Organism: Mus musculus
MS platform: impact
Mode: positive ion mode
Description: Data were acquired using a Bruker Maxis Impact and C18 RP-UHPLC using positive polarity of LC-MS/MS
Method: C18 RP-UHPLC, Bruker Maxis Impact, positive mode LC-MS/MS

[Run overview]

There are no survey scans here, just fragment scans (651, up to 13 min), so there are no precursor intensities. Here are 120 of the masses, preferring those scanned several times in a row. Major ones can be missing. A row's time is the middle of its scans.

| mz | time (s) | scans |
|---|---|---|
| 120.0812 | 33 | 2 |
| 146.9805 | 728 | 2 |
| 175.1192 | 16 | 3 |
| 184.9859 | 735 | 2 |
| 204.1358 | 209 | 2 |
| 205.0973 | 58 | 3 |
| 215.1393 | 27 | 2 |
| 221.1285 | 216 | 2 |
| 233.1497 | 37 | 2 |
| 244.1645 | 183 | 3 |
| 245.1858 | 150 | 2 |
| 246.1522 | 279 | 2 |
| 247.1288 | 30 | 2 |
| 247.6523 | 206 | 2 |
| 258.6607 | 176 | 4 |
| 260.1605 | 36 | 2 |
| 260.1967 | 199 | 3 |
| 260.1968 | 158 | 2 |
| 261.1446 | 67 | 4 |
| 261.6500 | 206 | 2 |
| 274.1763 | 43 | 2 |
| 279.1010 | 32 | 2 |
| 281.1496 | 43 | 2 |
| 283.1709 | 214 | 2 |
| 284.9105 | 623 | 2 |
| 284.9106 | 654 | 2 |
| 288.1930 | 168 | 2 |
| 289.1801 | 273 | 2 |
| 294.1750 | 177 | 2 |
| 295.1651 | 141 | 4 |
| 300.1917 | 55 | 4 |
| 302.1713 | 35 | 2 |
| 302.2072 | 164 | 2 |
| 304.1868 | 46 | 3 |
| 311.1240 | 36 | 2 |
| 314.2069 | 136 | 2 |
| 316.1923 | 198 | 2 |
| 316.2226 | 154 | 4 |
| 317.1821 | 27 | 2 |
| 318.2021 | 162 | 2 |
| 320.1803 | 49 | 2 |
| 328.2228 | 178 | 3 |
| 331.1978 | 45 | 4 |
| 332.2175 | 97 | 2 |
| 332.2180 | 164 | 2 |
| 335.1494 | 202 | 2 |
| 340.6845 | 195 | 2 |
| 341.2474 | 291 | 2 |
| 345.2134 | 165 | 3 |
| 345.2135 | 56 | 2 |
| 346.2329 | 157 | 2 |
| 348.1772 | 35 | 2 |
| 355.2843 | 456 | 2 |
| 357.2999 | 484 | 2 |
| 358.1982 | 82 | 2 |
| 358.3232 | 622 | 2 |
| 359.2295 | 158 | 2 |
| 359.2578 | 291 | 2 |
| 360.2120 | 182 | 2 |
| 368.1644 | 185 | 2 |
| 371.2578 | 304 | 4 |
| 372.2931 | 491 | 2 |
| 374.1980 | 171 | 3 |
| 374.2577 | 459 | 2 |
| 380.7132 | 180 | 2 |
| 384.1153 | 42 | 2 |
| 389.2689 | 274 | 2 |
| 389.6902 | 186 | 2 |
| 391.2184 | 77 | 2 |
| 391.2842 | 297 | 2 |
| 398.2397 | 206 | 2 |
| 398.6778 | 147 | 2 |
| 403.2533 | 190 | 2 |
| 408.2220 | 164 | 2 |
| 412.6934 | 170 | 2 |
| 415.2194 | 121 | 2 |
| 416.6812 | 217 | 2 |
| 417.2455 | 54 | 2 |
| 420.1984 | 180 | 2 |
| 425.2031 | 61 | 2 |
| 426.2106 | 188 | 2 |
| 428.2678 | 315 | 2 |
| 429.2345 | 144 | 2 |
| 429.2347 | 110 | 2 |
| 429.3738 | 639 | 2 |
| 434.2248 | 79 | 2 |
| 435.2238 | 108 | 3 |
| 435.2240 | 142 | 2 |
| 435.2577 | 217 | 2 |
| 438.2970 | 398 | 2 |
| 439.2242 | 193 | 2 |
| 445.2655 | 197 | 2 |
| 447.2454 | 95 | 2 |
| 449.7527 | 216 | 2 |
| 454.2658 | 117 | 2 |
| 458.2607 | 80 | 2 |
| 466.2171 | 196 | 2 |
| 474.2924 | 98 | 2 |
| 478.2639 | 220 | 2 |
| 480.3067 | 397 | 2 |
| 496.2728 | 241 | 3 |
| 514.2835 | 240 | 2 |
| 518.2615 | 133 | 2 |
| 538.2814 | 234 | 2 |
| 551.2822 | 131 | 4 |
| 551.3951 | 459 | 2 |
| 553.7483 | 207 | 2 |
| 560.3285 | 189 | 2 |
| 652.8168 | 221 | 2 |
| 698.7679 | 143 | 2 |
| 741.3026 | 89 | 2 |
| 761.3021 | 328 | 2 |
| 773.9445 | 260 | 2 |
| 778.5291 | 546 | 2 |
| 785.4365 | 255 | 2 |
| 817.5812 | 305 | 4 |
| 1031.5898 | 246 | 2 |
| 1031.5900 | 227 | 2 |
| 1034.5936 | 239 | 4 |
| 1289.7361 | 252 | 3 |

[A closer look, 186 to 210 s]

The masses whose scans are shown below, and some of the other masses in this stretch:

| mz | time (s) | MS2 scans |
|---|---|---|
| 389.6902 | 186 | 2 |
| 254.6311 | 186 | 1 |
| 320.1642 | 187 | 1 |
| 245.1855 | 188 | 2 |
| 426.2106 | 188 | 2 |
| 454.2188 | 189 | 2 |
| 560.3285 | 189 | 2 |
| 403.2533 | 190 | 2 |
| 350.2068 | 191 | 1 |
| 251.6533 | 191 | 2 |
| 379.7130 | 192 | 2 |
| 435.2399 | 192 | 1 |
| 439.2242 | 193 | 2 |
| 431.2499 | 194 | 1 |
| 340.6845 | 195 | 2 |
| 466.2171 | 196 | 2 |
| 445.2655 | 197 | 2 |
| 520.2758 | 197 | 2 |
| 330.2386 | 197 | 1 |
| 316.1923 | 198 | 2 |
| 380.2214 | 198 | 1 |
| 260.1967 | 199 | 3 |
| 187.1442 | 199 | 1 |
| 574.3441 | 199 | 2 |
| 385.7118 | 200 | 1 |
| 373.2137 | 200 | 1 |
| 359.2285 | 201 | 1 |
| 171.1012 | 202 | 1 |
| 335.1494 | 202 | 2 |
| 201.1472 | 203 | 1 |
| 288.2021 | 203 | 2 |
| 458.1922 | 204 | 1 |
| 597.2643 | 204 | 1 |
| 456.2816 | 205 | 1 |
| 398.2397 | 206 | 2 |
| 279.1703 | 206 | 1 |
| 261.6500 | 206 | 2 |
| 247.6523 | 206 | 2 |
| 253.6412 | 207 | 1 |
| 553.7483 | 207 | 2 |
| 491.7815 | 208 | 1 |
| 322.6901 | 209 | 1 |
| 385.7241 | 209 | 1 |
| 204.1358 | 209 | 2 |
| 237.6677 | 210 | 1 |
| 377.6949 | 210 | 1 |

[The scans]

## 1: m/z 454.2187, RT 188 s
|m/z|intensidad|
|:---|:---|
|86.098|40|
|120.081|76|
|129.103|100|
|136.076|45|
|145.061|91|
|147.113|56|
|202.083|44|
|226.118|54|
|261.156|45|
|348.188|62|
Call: Fragments with one fitting formula: 147.113 C6H15N2O2+, 145.061 C5H9N2O3+, 136.076 C8H10NO+. Ranked ion formulas (unconfirmed): C21H32N3O8+, score 0.18. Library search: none.

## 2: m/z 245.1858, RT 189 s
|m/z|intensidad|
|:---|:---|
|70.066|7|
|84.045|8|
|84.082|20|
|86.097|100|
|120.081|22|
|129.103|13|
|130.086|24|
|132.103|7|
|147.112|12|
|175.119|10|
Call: Fragments with one fitting formula: 147.112 C6H15N2O2+, 130.086 C6H12NO2+. No formula scored well. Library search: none.

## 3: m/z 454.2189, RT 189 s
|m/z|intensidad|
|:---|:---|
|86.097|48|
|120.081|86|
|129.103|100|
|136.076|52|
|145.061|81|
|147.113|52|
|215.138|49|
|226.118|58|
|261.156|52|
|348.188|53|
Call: Fragments with one fitting formula: 147.113 C6H15N2O2+, 145.061 C5H9N2O3+, 136.076 C8H10NO+. Ranked ion formulas (unconfirmed): C21H32N3O8+, score 0.12. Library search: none.

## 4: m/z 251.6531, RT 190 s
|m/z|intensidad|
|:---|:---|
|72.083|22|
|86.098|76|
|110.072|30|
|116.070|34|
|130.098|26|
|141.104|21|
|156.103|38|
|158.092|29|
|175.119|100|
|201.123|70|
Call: No formula scored well. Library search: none.

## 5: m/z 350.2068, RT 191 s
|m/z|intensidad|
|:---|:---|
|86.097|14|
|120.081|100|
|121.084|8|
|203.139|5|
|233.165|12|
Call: C18H28N3O4+; most likely C18H27N3O4 as [M+H]+. No structure assigned.
Assigned peaks: 233.165 = C14H21N2O+ | 203.139 = C9H19N2O3+ | 86.097 = C5H12N+
Possible structures for C18H27N3O4 [M+H]+ (probability): Phe-Leu-Ala, CC(C)CC(NC(=O)C(N)Cc1ccccc1)C(=O)NC(C)C(=O)O 0.14 | Phe-Ala-Ile, CCC(C)C(NC(=O)C(C)NC(=O)C(N)Cc1ccccc1)C(=O)O 0.07 | Phe-Ile-Ala, CCC(C)C(NC(=O)C(N)Cc1ccccc1)C(=O)NC(C)C(=O)O 0.06 | none of these 0.73

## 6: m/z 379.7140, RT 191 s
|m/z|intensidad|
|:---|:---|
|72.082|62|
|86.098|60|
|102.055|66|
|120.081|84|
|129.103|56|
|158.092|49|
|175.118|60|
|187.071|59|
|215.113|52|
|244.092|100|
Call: Fragments with one fitting formula: 158.092 C6H12N3O2+, 102.055 C4H8NO2+. No formula scored well. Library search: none.

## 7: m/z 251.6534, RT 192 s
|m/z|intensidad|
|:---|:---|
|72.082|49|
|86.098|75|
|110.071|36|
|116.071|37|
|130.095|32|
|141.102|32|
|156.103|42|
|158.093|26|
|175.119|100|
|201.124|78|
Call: No formula scored well. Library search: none.

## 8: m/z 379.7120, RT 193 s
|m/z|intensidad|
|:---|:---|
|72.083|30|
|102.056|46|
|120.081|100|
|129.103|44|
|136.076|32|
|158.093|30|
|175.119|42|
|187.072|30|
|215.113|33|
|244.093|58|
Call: Fragments with one fitting formula: 136.076 C8H10NO+, 102.056 C4H8NO2+. No formula scored well. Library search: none.

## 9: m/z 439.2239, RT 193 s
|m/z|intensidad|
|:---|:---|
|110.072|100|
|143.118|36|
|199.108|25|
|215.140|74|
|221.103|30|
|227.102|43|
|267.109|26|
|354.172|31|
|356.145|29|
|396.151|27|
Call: Fragments with one fitting formula: 143.118 C7H15N2O+. No formula scored well. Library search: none.

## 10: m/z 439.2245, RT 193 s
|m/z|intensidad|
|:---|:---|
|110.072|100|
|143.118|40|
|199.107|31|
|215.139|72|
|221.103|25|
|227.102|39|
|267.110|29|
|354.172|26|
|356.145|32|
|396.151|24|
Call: No formula scored well. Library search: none.

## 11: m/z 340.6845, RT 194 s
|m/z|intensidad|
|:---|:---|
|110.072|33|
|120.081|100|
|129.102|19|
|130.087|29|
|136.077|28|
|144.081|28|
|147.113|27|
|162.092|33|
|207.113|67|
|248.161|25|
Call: Fragments with one fitting formula: 130.087 C6H12NO2+. No formula scored well. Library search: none.

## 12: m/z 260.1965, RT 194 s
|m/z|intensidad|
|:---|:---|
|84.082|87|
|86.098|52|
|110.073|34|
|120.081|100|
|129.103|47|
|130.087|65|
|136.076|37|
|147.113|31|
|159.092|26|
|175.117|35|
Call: [M+H]+ of C12H25N3O3; a weak lead is isoleucyl-lysine, CCC(C)C(N)C(=O)NC(CCCCN)C(=O)O or something close to it. Likely class: Carboxylic acids and derivatives.
Assigned peaks: 147.113 = C6H15N2O2+ | 136.076 = C8H10NO+ | 130.087 = C6H12NO2+
Possible structures for C12H25N3O3 [M+H]+ (probability): isoleucyl-lysine, CCC(C)C(N)C(=O)NC(CCCCN)C(=O)O 0.15 | leucyllysine, CC(C)CC(N)C(=O)NC(CCCCN)C(=O)O 0.05 | none of these 0.80

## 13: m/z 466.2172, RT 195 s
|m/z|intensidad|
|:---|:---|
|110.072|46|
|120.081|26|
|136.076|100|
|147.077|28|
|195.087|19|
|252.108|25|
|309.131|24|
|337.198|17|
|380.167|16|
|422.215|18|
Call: Fragments with one fitting formula: 147.077 C5H11N2O3+, 136.076 C8H10NO+. No formula scored well. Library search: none.

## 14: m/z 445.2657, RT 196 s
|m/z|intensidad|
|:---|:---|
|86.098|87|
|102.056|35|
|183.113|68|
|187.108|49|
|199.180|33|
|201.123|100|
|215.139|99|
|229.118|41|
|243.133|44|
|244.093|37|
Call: C20H37N4O7+; most likely C20H36N4O7 as [M+H]+. No structure assigned.
Assigned peaks: 244.093 = C9H14N3O5+ | 243.133 = C11H19N2O4+ | 229.118 = C10H17N2O4+ | 215.139 = C10H19N2O3+ | 201.123 = C9H17N2O3+ | 199.180 = C11H23N2O+ | 187.108 = C8H15N2O3+ | 183.113 = C9H15N2O2+ | 102.056 = C4H8NO2+

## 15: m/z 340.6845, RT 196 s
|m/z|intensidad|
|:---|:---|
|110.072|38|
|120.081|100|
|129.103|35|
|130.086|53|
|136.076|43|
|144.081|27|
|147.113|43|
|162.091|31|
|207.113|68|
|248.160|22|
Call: Fragments with one fitting formula: 136.076 C8H10NO+, 130.086 C6H12NO2+. No formula scored well. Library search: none.

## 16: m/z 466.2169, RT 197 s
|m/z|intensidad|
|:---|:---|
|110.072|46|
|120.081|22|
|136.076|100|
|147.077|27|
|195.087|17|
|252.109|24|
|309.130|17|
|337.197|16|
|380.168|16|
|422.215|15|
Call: Fragments with one fitting formula: 147.077 C5H11N2O3+, 136.076 C8H10NO+. No formula scored well. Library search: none.

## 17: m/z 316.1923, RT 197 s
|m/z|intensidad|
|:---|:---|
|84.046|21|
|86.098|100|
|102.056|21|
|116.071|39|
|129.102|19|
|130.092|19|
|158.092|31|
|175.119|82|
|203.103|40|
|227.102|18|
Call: Fragments with one fitting formula: 116.071 C5H10NO2+. No formula scored well. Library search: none.

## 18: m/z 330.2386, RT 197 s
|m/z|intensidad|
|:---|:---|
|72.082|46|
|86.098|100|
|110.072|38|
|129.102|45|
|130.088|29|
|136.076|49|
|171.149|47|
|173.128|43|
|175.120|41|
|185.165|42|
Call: Best ion formula, uncertain: C16H32N3O4+. This spectrum alone may not be enough to confirm it.
Assigned peaks: 185.165 = C10H21N2O+ | 173.128 = C8H17N2O2+ | 171.149 = C9H19N2O+ | 136.076 = C8H10NO+ | 110.072 = C5H8N3+

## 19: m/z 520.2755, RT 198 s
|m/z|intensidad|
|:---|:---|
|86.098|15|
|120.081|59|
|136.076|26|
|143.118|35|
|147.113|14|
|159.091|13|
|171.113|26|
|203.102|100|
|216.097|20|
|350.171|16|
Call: C25H38N5O7+; most likely C25H37N5O7 as [M+H]+. No structure assigned. Likely class: Polypeptides.
Assigned peaks: 350.171 = C17H24N3O5+ | 203.102 = C8H15N2O4+ | 171.113 = C8H15N2O2+ | 147.113 = C6H15N2O2+ | 143.118 = C7H15N2O+ | 136.076 = C8H10NO+

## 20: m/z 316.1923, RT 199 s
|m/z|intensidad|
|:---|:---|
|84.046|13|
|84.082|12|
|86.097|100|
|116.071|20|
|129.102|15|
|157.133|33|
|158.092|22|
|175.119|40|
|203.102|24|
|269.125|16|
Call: Best ion formula, uncertain: C19H26NO3+. This spectrum alone may not be enough to confirm it.

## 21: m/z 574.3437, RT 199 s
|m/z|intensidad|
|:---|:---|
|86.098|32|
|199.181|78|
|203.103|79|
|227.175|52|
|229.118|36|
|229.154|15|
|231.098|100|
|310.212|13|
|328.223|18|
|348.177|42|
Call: C26H48N5O9+; most likely C26H47N5O9 as [M+H]+. No structure assigned.
Assigned peaks: 348.177 = C14H26N3O7+ | 328.223 = C16H30N3O4+ | 310.212 = C16H28N3O3+ | 231.098 = C9H15N2O5+ | 229.154 = C11H21N2O3+ | 229.118 = C10H17N2O4+ | 227.175 = C12H23N2O2+ | 203.103 = C8H15N2O4+ | 199.181 = C11H23N2O+

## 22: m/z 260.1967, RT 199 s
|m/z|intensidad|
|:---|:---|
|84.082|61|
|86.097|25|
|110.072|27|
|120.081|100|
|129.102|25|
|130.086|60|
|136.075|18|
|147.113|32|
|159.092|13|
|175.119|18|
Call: Best ion formula, uncertain: C12H26N3O3+.
Assigned peaks: 147.113 = C6H15N2O2+ | 136.075 = C8H10NO+ | 130.086 = C6H12NO2+ | 110.072 = C5H8N3+ | 86.097 = C5H12N+

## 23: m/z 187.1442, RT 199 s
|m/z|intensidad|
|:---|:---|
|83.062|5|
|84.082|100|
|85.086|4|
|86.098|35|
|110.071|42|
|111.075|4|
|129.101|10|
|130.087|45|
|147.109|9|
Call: Best ion formula, uncertain: C9H19N2O2+. This spectrum alone may not be enough to confirm it.

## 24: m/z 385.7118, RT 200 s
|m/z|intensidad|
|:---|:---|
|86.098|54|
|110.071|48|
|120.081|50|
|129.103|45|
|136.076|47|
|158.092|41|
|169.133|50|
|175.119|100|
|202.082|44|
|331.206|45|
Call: Fragments with one fitting formula: 158.092 C6H12N3O2+, 136.076 C8H10NO+, 110.071 C5H8N3+. No formula scored well. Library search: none.

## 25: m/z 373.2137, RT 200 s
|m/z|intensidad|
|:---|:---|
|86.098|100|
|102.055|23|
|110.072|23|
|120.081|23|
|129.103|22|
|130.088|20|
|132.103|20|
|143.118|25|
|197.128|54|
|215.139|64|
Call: Fragments with one fitting formula: 132.103 C6H14NO2+, 102.055 C4H8NO2+. No formula scored well. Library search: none.

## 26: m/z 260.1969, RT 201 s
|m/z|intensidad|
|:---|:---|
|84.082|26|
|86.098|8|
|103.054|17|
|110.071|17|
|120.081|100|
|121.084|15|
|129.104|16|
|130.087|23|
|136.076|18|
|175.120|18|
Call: [M+H]+ of C12H25N3O3; a weak lead is isoleucyl-lysine, CCC(C)C(N)C(=O)NC(CCCCN)C(=O)O or something close to it. This scan alone may not settle the call.
Assigned peaks: 136.076 = C8H10NO+ | 130.087 = C6H12NO2+ | 110.071 = C5H8N3+ | 103.054 = C8H7+
Possible structures for C12H25N3O3 [M+H]+ (probability): isoleucyl-lysine, CCC(C)C(N)C(=O)NC(CCCCN)C(=O)O 0.11 | leucyllysine, CC(C)CC(N)C(=O)NC(CCCCN)C(=O)O 0.04 | none of these 0.85

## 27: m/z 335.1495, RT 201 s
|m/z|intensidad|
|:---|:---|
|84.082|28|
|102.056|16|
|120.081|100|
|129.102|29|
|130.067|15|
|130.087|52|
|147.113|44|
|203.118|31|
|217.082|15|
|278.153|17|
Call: Fragments with one fitting formula: 147.113 C6H15N2O2+, 130.087 C6H12NO2+, 102.056 C4H8NO2+. No formula scored well. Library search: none.

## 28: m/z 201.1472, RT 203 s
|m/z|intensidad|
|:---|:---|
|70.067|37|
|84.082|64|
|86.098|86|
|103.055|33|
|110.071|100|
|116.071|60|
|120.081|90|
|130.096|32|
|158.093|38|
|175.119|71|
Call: Fragments with one fitting formula: 110.071 C5H8N3+. No formula scored well. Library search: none.

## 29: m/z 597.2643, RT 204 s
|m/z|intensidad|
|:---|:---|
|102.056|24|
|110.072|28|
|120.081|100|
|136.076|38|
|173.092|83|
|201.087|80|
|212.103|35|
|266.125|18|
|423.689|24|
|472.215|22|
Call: Fragments with one fitting formula: 173.092 C7H13N2O3+, 136.076 C8H10NO+, 102.056 C4H8NO2+. No formula scored well. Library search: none.

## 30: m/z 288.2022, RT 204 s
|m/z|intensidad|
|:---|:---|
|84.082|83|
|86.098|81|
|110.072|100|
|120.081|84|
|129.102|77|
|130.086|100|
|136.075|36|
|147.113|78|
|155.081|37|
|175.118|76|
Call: Fragments with one fitting formula: 147.113 C6H15N2O2+. Ranked ion formulas (unconfirmed): C12H26N5O3+, score 0.44. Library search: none. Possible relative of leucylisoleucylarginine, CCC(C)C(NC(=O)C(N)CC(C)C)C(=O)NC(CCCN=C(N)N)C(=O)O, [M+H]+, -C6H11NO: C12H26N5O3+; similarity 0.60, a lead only.

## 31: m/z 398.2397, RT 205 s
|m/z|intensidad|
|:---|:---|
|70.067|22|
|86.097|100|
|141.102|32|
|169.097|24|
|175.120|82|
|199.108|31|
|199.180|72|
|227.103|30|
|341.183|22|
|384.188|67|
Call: Fragments with one fitting formula: 169.097 C8H13N2O2+, 141.102 C7H13N2O+. No formula scored well. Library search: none.

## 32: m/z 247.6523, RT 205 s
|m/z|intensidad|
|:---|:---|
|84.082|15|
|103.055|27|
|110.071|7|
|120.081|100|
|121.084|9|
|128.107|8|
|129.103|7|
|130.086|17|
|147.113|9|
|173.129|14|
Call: No formula scored well. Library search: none.

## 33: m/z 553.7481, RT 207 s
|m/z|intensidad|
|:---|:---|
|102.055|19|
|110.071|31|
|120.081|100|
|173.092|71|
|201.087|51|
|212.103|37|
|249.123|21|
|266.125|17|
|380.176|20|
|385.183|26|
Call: Fragments with one fitting formula: 173.092 C7H13N2O3+, 110.071 C5H8N3+, 102.055 C4H8NO2+. No formula scored well. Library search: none.

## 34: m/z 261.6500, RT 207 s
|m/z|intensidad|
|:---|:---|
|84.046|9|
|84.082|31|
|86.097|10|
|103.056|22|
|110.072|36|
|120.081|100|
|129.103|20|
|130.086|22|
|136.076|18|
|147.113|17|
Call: No formula scored well. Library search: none.

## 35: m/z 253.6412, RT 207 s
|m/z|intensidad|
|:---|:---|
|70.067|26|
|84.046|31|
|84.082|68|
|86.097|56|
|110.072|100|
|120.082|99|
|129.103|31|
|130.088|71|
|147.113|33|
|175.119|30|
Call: No formula scored well. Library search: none.

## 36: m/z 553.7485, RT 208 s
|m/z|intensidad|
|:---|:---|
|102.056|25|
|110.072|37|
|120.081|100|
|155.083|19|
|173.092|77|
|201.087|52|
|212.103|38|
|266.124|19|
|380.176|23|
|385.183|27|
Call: Fragments with one fitting formula: 173.092 C7H13N2O3+. No formula scored well. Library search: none.

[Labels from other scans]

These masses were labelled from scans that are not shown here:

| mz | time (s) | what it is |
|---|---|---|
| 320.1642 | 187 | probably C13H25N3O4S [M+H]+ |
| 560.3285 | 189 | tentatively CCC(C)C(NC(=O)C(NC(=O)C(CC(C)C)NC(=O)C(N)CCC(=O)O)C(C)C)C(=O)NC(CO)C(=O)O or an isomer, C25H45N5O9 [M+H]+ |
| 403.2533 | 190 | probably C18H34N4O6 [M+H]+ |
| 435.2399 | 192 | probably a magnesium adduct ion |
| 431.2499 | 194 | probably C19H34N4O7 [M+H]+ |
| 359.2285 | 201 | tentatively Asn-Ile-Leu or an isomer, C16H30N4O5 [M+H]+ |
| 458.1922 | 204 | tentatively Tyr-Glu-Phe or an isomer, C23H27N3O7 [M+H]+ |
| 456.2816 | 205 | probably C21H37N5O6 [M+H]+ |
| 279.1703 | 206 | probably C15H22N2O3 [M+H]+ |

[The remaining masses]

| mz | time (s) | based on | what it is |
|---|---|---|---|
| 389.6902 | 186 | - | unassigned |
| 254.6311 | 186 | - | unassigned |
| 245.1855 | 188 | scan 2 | unassigned |
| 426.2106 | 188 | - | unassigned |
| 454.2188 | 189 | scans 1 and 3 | unassigned |
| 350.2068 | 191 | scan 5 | probably C18H27N3O4 [M+H]+ |
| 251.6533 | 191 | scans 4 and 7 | unassigned |
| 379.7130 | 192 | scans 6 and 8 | unassigned |
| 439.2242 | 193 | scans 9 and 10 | unassigned |
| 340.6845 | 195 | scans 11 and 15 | unassigned |
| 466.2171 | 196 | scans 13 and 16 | unassigned |
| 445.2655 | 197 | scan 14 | probably C20H36N4O7 [M+H]+ |
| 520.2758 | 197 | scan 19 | probably C25H37N5O7 [M+H]+ |
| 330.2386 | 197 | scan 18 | tentatively C16H32N3O4+ |
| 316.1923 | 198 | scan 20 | tentatively C19H26NO3+ |
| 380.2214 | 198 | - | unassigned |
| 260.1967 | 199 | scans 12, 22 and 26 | tentatively isoleucyl-lysine or an isomer, C12H25N3O3 [M+H]+ |
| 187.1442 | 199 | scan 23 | tentatively C9H19N2O2+ |
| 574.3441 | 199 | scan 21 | probably C26H47N5O9 [M+H]+ |
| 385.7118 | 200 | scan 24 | unassigned |
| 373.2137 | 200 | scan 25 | unassigned |
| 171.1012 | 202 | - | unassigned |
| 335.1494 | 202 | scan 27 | unassigned |
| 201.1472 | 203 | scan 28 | unassigned |
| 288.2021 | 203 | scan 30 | unassigned |
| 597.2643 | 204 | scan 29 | unassigned |
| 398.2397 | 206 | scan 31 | unassigned |
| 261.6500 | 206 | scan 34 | unassigned |
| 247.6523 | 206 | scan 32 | unassigned |
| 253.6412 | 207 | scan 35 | unassigned |
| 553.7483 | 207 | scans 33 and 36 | unassigned |
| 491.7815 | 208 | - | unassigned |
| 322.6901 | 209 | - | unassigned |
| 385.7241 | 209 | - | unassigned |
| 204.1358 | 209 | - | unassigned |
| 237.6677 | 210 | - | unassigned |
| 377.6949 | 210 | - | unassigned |